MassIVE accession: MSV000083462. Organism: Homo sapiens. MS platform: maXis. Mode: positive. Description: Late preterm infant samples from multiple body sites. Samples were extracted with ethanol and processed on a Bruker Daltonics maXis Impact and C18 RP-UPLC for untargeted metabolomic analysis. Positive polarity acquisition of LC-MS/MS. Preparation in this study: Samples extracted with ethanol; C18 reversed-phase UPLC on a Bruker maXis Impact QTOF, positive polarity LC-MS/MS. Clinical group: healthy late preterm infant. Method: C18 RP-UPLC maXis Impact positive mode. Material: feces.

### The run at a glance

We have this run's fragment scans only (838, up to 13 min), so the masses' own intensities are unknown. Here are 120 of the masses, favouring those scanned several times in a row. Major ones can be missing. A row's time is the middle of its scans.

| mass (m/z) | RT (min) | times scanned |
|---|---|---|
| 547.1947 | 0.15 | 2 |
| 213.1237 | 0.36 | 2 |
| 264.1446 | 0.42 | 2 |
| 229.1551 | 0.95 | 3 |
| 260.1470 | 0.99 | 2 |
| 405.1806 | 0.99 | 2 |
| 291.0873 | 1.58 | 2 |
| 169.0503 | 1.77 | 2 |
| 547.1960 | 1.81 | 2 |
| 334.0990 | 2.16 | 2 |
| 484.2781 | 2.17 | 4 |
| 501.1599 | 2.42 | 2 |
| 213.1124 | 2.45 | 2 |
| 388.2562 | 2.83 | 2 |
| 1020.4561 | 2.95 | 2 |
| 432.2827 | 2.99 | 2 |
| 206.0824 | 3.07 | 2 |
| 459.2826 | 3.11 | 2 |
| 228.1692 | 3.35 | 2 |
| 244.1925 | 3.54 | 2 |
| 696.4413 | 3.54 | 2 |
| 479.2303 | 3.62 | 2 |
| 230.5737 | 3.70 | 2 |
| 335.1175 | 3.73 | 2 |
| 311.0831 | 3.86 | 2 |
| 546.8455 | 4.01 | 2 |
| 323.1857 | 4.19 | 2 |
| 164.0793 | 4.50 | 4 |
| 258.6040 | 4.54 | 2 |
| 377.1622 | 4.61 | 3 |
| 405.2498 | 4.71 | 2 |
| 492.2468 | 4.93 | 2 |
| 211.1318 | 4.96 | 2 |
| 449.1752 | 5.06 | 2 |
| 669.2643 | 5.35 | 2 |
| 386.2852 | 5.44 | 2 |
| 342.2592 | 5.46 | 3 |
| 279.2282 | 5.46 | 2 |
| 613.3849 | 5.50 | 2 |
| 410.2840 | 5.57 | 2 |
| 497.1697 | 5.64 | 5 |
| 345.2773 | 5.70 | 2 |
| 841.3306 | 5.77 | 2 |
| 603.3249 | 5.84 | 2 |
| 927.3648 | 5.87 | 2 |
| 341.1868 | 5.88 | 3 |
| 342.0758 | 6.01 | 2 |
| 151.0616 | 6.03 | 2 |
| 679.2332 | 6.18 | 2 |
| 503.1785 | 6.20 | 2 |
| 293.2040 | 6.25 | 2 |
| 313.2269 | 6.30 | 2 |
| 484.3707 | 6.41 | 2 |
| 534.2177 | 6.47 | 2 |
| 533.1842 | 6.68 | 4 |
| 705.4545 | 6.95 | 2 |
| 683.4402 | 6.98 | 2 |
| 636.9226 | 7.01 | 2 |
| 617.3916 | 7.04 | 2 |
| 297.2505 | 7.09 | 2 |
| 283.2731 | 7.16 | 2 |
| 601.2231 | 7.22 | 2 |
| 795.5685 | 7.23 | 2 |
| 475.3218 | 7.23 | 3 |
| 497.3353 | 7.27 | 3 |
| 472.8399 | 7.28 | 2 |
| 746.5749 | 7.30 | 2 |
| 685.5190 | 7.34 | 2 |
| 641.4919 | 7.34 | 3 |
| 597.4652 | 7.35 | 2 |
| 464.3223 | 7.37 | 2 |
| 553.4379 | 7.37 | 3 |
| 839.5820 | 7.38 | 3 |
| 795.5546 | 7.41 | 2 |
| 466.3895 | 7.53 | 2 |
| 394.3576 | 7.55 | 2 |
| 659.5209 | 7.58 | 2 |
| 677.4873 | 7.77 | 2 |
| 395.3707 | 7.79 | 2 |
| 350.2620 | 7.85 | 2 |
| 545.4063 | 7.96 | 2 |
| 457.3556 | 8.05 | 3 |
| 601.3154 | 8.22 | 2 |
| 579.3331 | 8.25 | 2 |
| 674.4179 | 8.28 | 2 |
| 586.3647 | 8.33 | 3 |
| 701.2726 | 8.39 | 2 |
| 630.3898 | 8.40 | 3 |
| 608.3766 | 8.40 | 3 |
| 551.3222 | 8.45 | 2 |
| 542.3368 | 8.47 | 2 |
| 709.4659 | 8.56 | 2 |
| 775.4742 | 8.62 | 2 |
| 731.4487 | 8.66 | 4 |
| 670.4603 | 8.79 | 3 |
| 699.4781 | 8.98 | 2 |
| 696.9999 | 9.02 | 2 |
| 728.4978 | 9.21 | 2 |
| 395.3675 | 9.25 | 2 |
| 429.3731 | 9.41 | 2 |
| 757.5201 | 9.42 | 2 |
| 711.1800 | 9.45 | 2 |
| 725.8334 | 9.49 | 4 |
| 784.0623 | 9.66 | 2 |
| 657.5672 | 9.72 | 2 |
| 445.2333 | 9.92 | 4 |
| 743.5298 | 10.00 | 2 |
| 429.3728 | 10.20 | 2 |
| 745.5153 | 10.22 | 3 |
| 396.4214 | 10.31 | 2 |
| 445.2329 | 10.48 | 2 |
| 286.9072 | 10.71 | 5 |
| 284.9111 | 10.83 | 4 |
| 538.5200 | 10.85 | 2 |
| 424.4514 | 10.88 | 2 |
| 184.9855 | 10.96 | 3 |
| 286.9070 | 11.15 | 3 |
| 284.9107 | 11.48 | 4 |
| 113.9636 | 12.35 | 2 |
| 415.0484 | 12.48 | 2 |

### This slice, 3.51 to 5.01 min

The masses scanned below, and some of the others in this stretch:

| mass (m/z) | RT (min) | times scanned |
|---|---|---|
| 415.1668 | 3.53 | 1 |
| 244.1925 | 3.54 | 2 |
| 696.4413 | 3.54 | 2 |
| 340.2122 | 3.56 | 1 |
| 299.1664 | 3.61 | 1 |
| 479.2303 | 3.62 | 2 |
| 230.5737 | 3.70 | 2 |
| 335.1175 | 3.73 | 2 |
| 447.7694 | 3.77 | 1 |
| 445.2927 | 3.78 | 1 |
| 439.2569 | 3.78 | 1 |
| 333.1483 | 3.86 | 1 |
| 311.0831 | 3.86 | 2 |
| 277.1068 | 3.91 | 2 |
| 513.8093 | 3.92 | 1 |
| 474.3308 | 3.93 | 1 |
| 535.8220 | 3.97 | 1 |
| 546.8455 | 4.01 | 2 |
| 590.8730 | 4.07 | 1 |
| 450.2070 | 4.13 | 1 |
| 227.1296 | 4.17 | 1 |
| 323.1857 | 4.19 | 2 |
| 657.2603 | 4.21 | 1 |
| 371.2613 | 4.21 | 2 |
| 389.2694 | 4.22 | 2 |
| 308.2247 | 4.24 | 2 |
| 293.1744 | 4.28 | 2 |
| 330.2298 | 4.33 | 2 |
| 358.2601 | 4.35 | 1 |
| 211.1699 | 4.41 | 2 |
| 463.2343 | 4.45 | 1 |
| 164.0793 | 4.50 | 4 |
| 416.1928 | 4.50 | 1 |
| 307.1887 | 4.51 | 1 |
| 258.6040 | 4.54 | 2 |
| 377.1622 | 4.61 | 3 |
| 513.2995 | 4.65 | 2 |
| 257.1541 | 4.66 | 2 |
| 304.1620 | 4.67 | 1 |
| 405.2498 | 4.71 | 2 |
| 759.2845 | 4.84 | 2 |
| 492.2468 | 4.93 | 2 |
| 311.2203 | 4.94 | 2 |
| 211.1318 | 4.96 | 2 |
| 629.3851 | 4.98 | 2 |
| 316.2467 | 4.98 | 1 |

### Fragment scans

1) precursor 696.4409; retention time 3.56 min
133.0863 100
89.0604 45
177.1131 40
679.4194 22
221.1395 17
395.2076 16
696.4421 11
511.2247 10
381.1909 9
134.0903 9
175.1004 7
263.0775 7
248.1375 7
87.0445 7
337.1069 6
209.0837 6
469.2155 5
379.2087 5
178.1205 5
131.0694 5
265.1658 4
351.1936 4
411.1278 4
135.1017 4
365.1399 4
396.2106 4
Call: [M+NH4]+ of C30H62O16; probably HO-PEG15-OH, OCCOCCOCCOCCOCCOCCOCCOCCOCCOCCOCCOCCOCCOCCOCCO or a near isomer. Estimated probability 0.77. Class: Organooxygen compounds.
Fragment ions:
  87.0445 C4H7O2+
  89.0604 C4H9O2+
  131.0694 C6H11O3+
  133.0863 C6H13O3+
  135.1017 C6H15O3+
  177.1131 C8H17O4+
  221.1395 C10H21O5+
  263.0775 C10H15O8+
  265.1658 C12H25O6+
  351.1936 C23H27O3+
  379.2087 C28H27O+
  381.1909 C20H29O7+
  511.2247 C18H39O16+
  679.4194 C30H63O16+
  696.4421 C30H66NO16+ (precursor)
Structure candidates for C30H62O16 [M+NH4]+, most likely first:
  HO-PEG15-OH, OCCOCCOCCOCCOCCOCCOCCOCCOCCOCCOCCOCCOCCOCCOCCO 0.42
  none of these 0.58

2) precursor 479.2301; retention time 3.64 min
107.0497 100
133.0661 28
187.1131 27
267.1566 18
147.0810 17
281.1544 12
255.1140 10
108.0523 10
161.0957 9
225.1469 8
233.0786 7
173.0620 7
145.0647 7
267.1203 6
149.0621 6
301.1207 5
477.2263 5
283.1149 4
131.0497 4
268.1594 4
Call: C25H35O9+; most likely C25H34O9 as [M+H]+. No structure assigned. Estimated probability 0.97.
Fragment ions:
  107.0497 C7H7O+
  131.0497 C9H7O+
  133.0661 C9H9O+
  145.0647 C10H9O+
  147.0810 C10H11O+
  161.0957 C11H13O+
  187.1131 C13H15O+
  281.1544 C19H21O2+
Structure candidates for C25H34O9 [M+H]+, most likely first:
  OCC1OC(OC(CCc2ccc(O)cc2)CC(O)CCc2ccc(O)cc2)C(O)C(O)C1O 0.23
  none of these 0.77

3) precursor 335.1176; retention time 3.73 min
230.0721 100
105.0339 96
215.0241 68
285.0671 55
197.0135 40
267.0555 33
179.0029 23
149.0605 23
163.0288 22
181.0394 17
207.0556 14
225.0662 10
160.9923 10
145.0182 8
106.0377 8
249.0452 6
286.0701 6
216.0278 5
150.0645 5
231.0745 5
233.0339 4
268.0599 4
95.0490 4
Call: Reads as metal adduct ion. Estimated probability 0.66.

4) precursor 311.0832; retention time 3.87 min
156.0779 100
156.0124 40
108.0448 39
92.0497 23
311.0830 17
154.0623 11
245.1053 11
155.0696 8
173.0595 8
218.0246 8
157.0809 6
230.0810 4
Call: Likely Sulfadimethoxine, COc1cc(NS(=O)(=O)c2ccc(N)cc2)nc(OC)n1 (C12H14N4O4S, [M+H]+). Estimated probability 0.79. Class: Benzene and substituted derivatives.
Fragment ions:
  92.0497 C6H6N+
  108.0448 C6H6NO+
  154.0623 C6H8N3O2+
  156.0124 C6H6NO2S+
  156.0779 C6H10N3O2+
  218.0246 C6H8N3O4S+
  245.1053 C12H13N4O2+
  311.0830 C12H15N4O4S+ (precursor)
Structure candidates for C12H14N4O4S [M+H]+, most likely first:
  Sulfadimethoxine, COc1cc(NS(=O)(=O)c2ccc(N)cc2)nc(OC)n1 0.79
  sulphamoprine, COc1cc(OC)nc(NS(=O)(=O)c2ccc(N)cc2)n1 0.09
  Sulfadoxine, COc1ncnc(NS(=O)(=O)c2ccc(N)cc2)c1OC 0.05
  none of these 0.07

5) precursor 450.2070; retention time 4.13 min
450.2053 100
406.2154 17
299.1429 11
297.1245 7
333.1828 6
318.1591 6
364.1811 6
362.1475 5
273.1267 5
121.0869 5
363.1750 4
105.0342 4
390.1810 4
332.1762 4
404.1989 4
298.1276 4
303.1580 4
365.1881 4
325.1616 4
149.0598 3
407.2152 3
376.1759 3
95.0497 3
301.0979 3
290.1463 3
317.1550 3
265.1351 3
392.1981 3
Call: Losses from the precursor: CO2 to 406.2154, CH2O2 to 404.1989. Formula candidates: C22H32N3O5S+, score 0.45; C25H28N3O5+, score 0.09.

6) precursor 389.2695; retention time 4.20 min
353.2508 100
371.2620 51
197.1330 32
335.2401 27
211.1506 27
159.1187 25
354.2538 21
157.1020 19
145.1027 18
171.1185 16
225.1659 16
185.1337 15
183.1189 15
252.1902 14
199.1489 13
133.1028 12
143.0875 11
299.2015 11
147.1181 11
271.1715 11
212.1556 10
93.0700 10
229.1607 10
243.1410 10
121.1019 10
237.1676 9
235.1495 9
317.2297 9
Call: [M+H-H2O]+ of C24H38O5; probably 7-Ketodeoxycholic acid, CC(CCC(=O)O)C1CCC2C3C(=O)CC4CC(O)CCC4(C)C3CC(O)C12C or a near isomer. Estimated probability 0.73. Class: Steroids and steroid derivatives.
Fragment ions:
  93.0700 C7H9+
  121.1019 C9H13+
  133.1028 C10H13+
  143.0875 C11H11+
  145.1027 C11H13+
  147.1181 C11H15+
  157.1020 C12H13+
  159.1187 C12H15+
  171.1185 C13H15+
  183.1189 C14H15+
  185.1337 C14H17+
  197.1330 C15H17+
  199.1489 C15H19+
  211.1506 C16H19+
  225.1659 C17H21+
  229.1607 C16H21O+
  243.1410 C16H19O2+
  271.1715 C18H23O2+
  299.2015 C20H27O2+
  317.2297 C24H29+
  335.2401 C24H31O+
  353.2508 C24H33O2+
  371.2620 C24H35O3+
Structure candidates, most likely first:
  7-Ketodeoxycholic acid, CC(CCC(=O)O)C1CCC2C3C(=O)CC4CC(O)CCC4(C)C3CC(O)C12C as [M+H-H2O]+ 0.34
  CC(CCC(=O)O)C1CCC2C3=CCC4CC(O)CCC4(C)C3=CC(O)C21C as [M+H]+ 0.04
  none of these 0.62

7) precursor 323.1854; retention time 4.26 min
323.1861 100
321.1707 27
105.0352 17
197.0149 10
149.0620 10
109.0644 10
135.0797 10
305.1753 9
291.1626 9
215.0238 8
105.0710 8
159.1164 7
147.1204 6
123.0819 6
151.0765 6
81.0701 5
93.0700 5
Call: Ion formula probably C18H27O5+. Estimated probability 0.56.
Fragment ions:
  81.0701 C6H9+
  93.0700 C7H9+
  105.0352 C7H5O+
  105.0710 C8H9+
  109.0644 C7H9O+
  123.0819 C8H11O+
  135.0797 C9H11O+
  151.0765 C9H11O2+
  159.1164 C12H15+
  291.1626 C17H23O4+
  305.1753 C18H25O4+
  323.1861 C18H27O5+ (precursor)

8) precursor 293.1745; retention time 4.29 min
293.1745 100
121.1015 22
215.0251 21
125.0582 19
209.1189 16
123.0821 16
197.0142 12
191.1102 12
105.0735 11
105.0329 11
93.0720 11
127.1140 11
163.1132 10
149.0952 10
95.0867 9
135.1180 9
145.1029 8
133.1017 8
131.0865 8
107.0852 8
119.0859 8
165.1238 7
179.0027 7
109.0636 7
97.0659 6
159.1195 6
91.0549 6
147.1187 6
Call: By mass alone: 135.1180 C10H15+, 133.1017 C10H13+, 131.0865 C10H11+, 123.0821 C8H11O+, 95.0867 C7H11+, 91.0549 C7H7+. Possible markers: 91.0549 (benzyl or tropylium).

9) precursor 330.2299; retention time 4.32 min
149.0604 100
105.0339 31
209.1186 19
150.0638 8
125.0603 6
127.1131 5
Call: C17H32NO5+; most likely C17H28O5 as [M+NH4]+. No structure assigned. This scan alone may not settle the call. Estimated probability 0.73.
Fragment ions:
  105.0339 C7H5O+
  125.0603 C7H9O2+
  127.1131 C8H15O+
  149.0604 C9H9O2+

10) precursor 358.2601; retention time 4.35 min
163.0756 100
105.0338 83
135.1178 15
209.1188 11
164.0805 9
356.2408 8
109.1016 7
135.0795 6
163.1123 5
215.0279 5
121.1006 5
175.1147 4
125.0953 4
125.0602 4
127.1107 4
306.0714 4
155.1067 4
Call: The ion is C19H36NO5+. This scan alone may not settle the call. Estimated probability 0.90.
Fragment ions:
  105.0338 C7H5O+
  109.1016 C8H13+
  121.1006 C9H13+
  125.0602 C7H9O2+
  125.0953 C8H13O+
  127.1107 C8H15O+
  135.0795 C9H11O+
  135.1178 C10H15+
  155.1067 C9H15O2+
  163.0756 C10H11O2+
  163.1123 C11H15O+

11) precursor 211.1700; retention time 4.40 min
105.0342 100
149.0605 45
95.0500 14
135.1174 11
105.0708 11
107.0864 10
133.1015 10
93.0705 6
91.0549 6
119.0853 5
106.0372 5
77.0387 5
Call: The ion is C13H23O2+.

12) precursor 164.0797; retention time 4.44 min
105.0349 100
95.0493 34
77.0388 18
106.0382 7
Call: The ion is C10H11O2+. What was isolated is the M+1 isotope of that ion. Estimated probability 0.90.

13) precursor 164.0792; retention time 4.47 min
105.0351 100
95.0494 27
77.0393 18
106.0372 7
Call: The ion is C10H11O2+. What was isolated is the M+1 isotope of that ion. Estimated probability 0.97.

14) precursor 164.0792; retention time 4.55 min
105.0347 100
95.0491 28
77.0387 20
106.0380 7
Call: The ion is C10H11O2+. What was isolated is the M+1 isotope of that ion. Estimated probability 0.97.

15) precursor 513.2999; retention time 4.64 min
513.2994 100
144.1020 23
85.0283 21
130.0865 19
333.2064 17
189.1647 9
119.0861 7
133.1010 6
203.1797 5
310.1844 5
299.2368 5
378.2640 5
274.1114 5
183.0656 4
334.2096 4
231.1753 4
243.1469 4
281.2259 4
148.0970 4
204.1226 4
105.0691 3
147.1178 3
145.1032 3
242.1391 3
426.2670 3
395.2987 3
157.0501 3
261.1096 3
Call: Ion formula probably C26H45N2O6S+. Estimated probability 0.56.
Fragment ions:
  85.0283 C4H5O2+
  105.0691 C8H9+
  119.0861 C9H11+
  130.0865 C6H12NO2+
  133.1010 C10H13+
  144.1020 C7H14NO2+
  147.1178 C11H15+
  148.0970 C6H14NO3+
  157.0501 C7H9O4+
  183.0656 C9H11O4+
  189.1647 C14H21+
  203.1797 C15H23+
  204.1226 C9H18NO4+
  231.1753 C16H23O+
  242.1391 C12H20NO4+
  261.1096 C10H17N2O6+
  274.1114 C12H20NO4S+
  310.1844 C17H28NO2S+
  378.2640 C22H36NO4+
  513.2994 C26H45N2O6S+ (precursor)
Structure candidates for C26H44N2O6S [M+H]+, most likely first:
  CCCCCCCC=CC=CC=CC(CC(=O)OC(CC(=O)[O-])C[N+](C)(C)C)SCC(N)C(=O)O (in silico) 0.15
  none of these 0.85

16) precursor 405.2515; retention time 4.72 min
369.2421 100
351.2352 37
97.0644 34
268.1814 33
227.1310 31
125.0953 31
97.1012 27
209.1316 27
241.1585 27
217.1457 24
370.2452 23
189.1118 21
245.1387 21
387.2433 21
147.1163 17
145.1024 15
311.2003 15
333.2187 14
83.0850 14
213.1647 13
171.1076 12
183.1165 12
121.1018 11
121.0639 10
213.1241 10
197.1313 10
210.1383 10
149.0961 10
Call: Ion formula probably C20H37O8+. This scan alone may not settle the call. Estimated probability 0.88.
Fragment ions:
  83.0850 C6H11+
  97.0644 C6H9O+
  97.1012 C7H13+
  121.0639 C8H9O+
  121.1018 C9H13+
  125.0953 C8H13O+
  145.1024 C11H13+
  147.1163 C11H15+
  149.0961 C10H13O+
  183.1165 C14H15+
  189.1118 C9H17O4+
  197.1313 C15H17+
  209.1316 C16H17+
  213.1647 C16H21+
  217.1457 C11H21O4+
  241.1585 C17H21O+
  245.1387 C12H21O5+

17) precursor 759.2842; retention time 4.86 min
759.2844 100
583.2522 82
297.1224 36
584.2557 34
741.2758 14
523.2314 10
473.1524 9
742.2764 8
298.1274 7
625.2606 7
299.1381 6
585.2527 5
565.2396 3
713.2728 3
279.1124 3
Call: C39H43N4O12+; most likely C39H42N4O12 as [M+H]+. No structure assigned. Estimated probability 0.78. Class: Tetrapyrroles and derivatives.
Fragment ions:
  741.2758 C39H41N4O11+
  759.2844 C39H43N4O12+ (precursor)

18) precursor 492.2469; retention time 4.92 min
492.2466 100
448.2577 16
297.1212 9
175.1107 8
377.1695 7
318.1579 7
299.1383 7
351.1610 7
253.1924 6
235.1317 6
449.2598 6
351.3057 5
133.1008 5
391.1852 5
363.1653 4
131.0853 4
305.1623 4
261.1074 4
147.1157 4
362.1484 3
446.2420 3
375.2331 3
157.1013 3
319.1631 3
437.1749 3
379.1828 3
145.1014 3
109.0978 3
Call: Ion formula probably C22H38NO11+. This scan alone may not settle the call. Estimated probability 0.78.
Fragment ions:
  131.0853 C10H11+
  133.1008 C10H13+
  145.1014 C11H13+
  147.1157 C11H15+
  157.1013 C12H13+
  175.1107 C12H15O+
  235.1317 C14H19O3+
  305.1623 C14H25O7+
  318.1579 C14H24NO7+
  362.1484 C15H24NO9+
  363.1653 C16H27O9+
  446.2420 C21H36NO9+
  448.2577 C21H38NO9+
  492.2466 C22H38NO11+ (precursor)

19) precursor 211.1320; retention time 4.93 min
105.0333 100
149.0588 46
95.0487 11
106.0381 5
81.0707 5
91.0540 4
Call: Ion formula probably C12H19O3+. This scan alone may not settle the call. Estimated probability 0.68.
Fragment ions:
  81.0707 C6H9+
  91.0540 C7H7+
  95.0487 C6H7O+
  105.0333 C7H5O+
  149.0588 C9H9O2+

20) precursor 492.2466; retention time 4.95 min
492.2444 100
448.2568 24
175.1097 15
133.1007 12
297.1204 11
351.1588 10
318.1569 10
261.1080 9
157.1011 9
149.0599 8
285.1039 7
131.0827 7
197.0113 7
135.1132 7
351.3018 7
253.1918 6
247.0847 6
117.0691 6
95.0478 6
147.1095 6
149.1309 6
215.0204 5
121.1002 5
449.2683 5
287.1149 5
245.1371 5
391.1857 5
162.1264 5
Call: Ion formula probably C22H38NO11+. This scan alone may not settle the call. Estimated probability 0.79.
Fragment ions:
  95.0478 C6H7O+
  117.0691 C9H9+
  121.1002 C9H13+
  133.1007 C10H13+
  149.0599 C9H9O2+
  157.1011 C12H13+
  215.0204 C8H7O7+
  245.1371 C12H21O5+
  287.1149 C13H19O7+
  297.1204 C11H21O9+
  318.1569 C14H24NO7+
  448.2568 C21H38NO9+
  492.2444 C22H38NO11+ (precursor)

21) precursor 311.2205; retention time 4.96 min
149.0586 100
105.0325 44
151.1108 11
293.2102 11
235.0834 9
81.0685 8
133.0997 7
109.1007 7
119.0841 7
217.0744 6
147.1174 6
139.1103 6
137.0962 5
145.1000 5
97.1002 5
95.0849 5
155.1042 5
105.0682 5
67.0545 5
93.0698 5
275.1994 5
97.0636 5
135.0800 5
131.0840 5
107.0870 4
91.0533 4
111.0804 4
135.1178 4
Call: C18H31O4+; most likely C18H30O4 as [M+H]+. No structure assigned. Estimated probability 0.85.
Fragment ions:
  67.0545 C5H7+
  81.0685 C6H9+
  91.0533 C7H7+
  93.0698 C7H9+
  95.0849 C7H11+
  97.0636 C6H9O+
  97.1002 C7H13+
  105.0325 C7H5O+
  107.0870 C8H11+
  109.1007 C8H13+
  111.0804 C7H11O+
  135.0800 C9H11O+
  135.1178 C10H15+
  137.0962 C9H13O+
  147.1174 C11H15+
  149.0586 C9H9O2+
  151.1108 C10H15O+
  275.1994 C18H27O2+
  293.2102 C18H29O3+

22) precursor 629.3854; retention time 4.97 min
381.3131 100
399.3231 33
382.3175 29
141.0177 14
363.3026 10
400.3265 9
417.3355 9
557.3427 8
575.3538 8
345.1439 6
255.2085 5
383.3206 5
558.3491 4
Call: Ion formula probably C33H57O11+. This scan alone may not settle the call. Much of the strong signal is not assigned to this ion.

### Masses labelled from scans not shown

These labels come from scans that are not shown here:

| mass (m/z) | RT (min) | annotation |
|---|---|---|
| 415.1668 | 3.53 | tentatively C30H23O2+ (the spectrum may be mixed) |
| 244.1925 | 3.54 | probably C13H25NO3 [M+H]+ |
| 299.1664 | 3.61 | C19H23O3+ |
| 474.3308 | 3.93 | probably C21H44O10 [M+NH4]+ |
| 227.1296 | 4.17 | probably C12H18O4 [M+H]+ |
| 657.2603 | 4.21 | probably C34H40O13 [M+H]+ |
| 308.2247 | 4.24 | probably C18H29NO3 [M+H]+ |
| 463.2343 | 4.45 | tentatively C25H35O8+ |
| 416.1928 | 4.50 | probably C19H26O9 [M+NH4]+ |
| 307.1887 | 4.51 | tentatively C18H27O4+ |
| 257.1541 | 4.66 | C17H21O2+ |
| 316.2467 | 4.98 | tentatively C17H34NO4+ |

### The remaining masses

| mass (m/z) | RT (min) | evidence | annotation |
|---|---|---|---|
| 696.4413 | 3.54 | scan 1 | likely HO-PEG15-OH or an isomer, C30H62O16 [M+NH4]+, usually a lab contaminant |
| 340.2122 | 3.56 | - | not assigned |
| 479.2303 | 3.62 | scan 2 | probably C25H34O9 [M+H]+ |
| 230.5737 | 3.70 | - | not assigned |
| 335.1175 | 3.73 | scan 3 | probably a metal adduct ion |
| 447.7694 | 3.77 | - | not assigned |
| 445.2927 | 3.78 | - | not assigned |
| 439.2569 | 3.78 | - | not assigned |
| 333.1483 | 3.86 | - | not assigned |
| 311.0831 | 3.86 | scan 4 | likely Sulfadimethoxine, C12H14N4O4S [M+H]+, often an added standard |
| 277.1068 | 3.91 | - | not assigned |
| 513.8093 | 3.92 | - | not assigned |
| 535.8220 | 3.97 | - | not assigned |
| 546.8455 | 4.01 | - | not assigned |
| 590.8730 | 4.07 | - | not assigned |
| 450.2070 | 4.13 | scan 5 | not assigned |
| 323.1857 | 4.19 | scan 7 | tentatively C18H27O5+ |
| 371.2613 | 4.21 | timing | probably [M+H-2H2O]+ of the molecule that gives 389.2694 (likely 7-Ketodeoxycholic acid or an isomer) |
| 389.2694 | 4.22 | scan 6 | likely 7-Ketodeoxycholic acid or an isomer, C24H38O5 [M+H-H2O]+ |
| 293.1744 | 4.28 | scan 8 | not assigned |
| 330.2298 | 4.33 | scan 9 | probably C17H28O5 [M+NH4]+ |
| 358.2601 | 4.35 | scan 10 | probably C19H36NO5+ |
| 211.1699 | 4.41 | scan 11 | probably C13H23O2+ |
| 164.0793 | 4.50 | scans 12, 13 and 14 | perhaps an isotope peak of C10H11O2+ |
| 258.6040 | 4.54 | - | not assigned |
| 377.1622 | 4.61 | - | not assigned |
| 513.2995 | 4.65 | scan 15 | tentatively C26H45N2O6S+ |
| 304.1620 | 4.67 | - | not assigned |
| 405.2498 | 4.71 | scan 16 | tentatively C20H37O8+ |
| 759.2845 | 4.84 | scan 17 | probably C39H42N4O12 [M+H]+ |
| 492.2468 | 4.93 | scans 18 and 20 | tentatively C22H38NO11+ |
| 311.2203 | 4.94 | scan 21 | probably C18H30O4 [M+H]+ |
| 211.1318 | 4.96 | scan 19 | tentatively C12H19O3+ |
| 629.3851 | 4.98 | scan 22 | tentatively C33H57O11+ (the spectrum may be mixed) |

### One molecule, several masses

- At 4.22 min, 2 masses probably come from one molecule, likely 7-Ketodeoxycholic acid or an isomer (C24H38O5): 389.2694 [M+H-H2O]+ and 371.2613 [M+H-2H2O]+.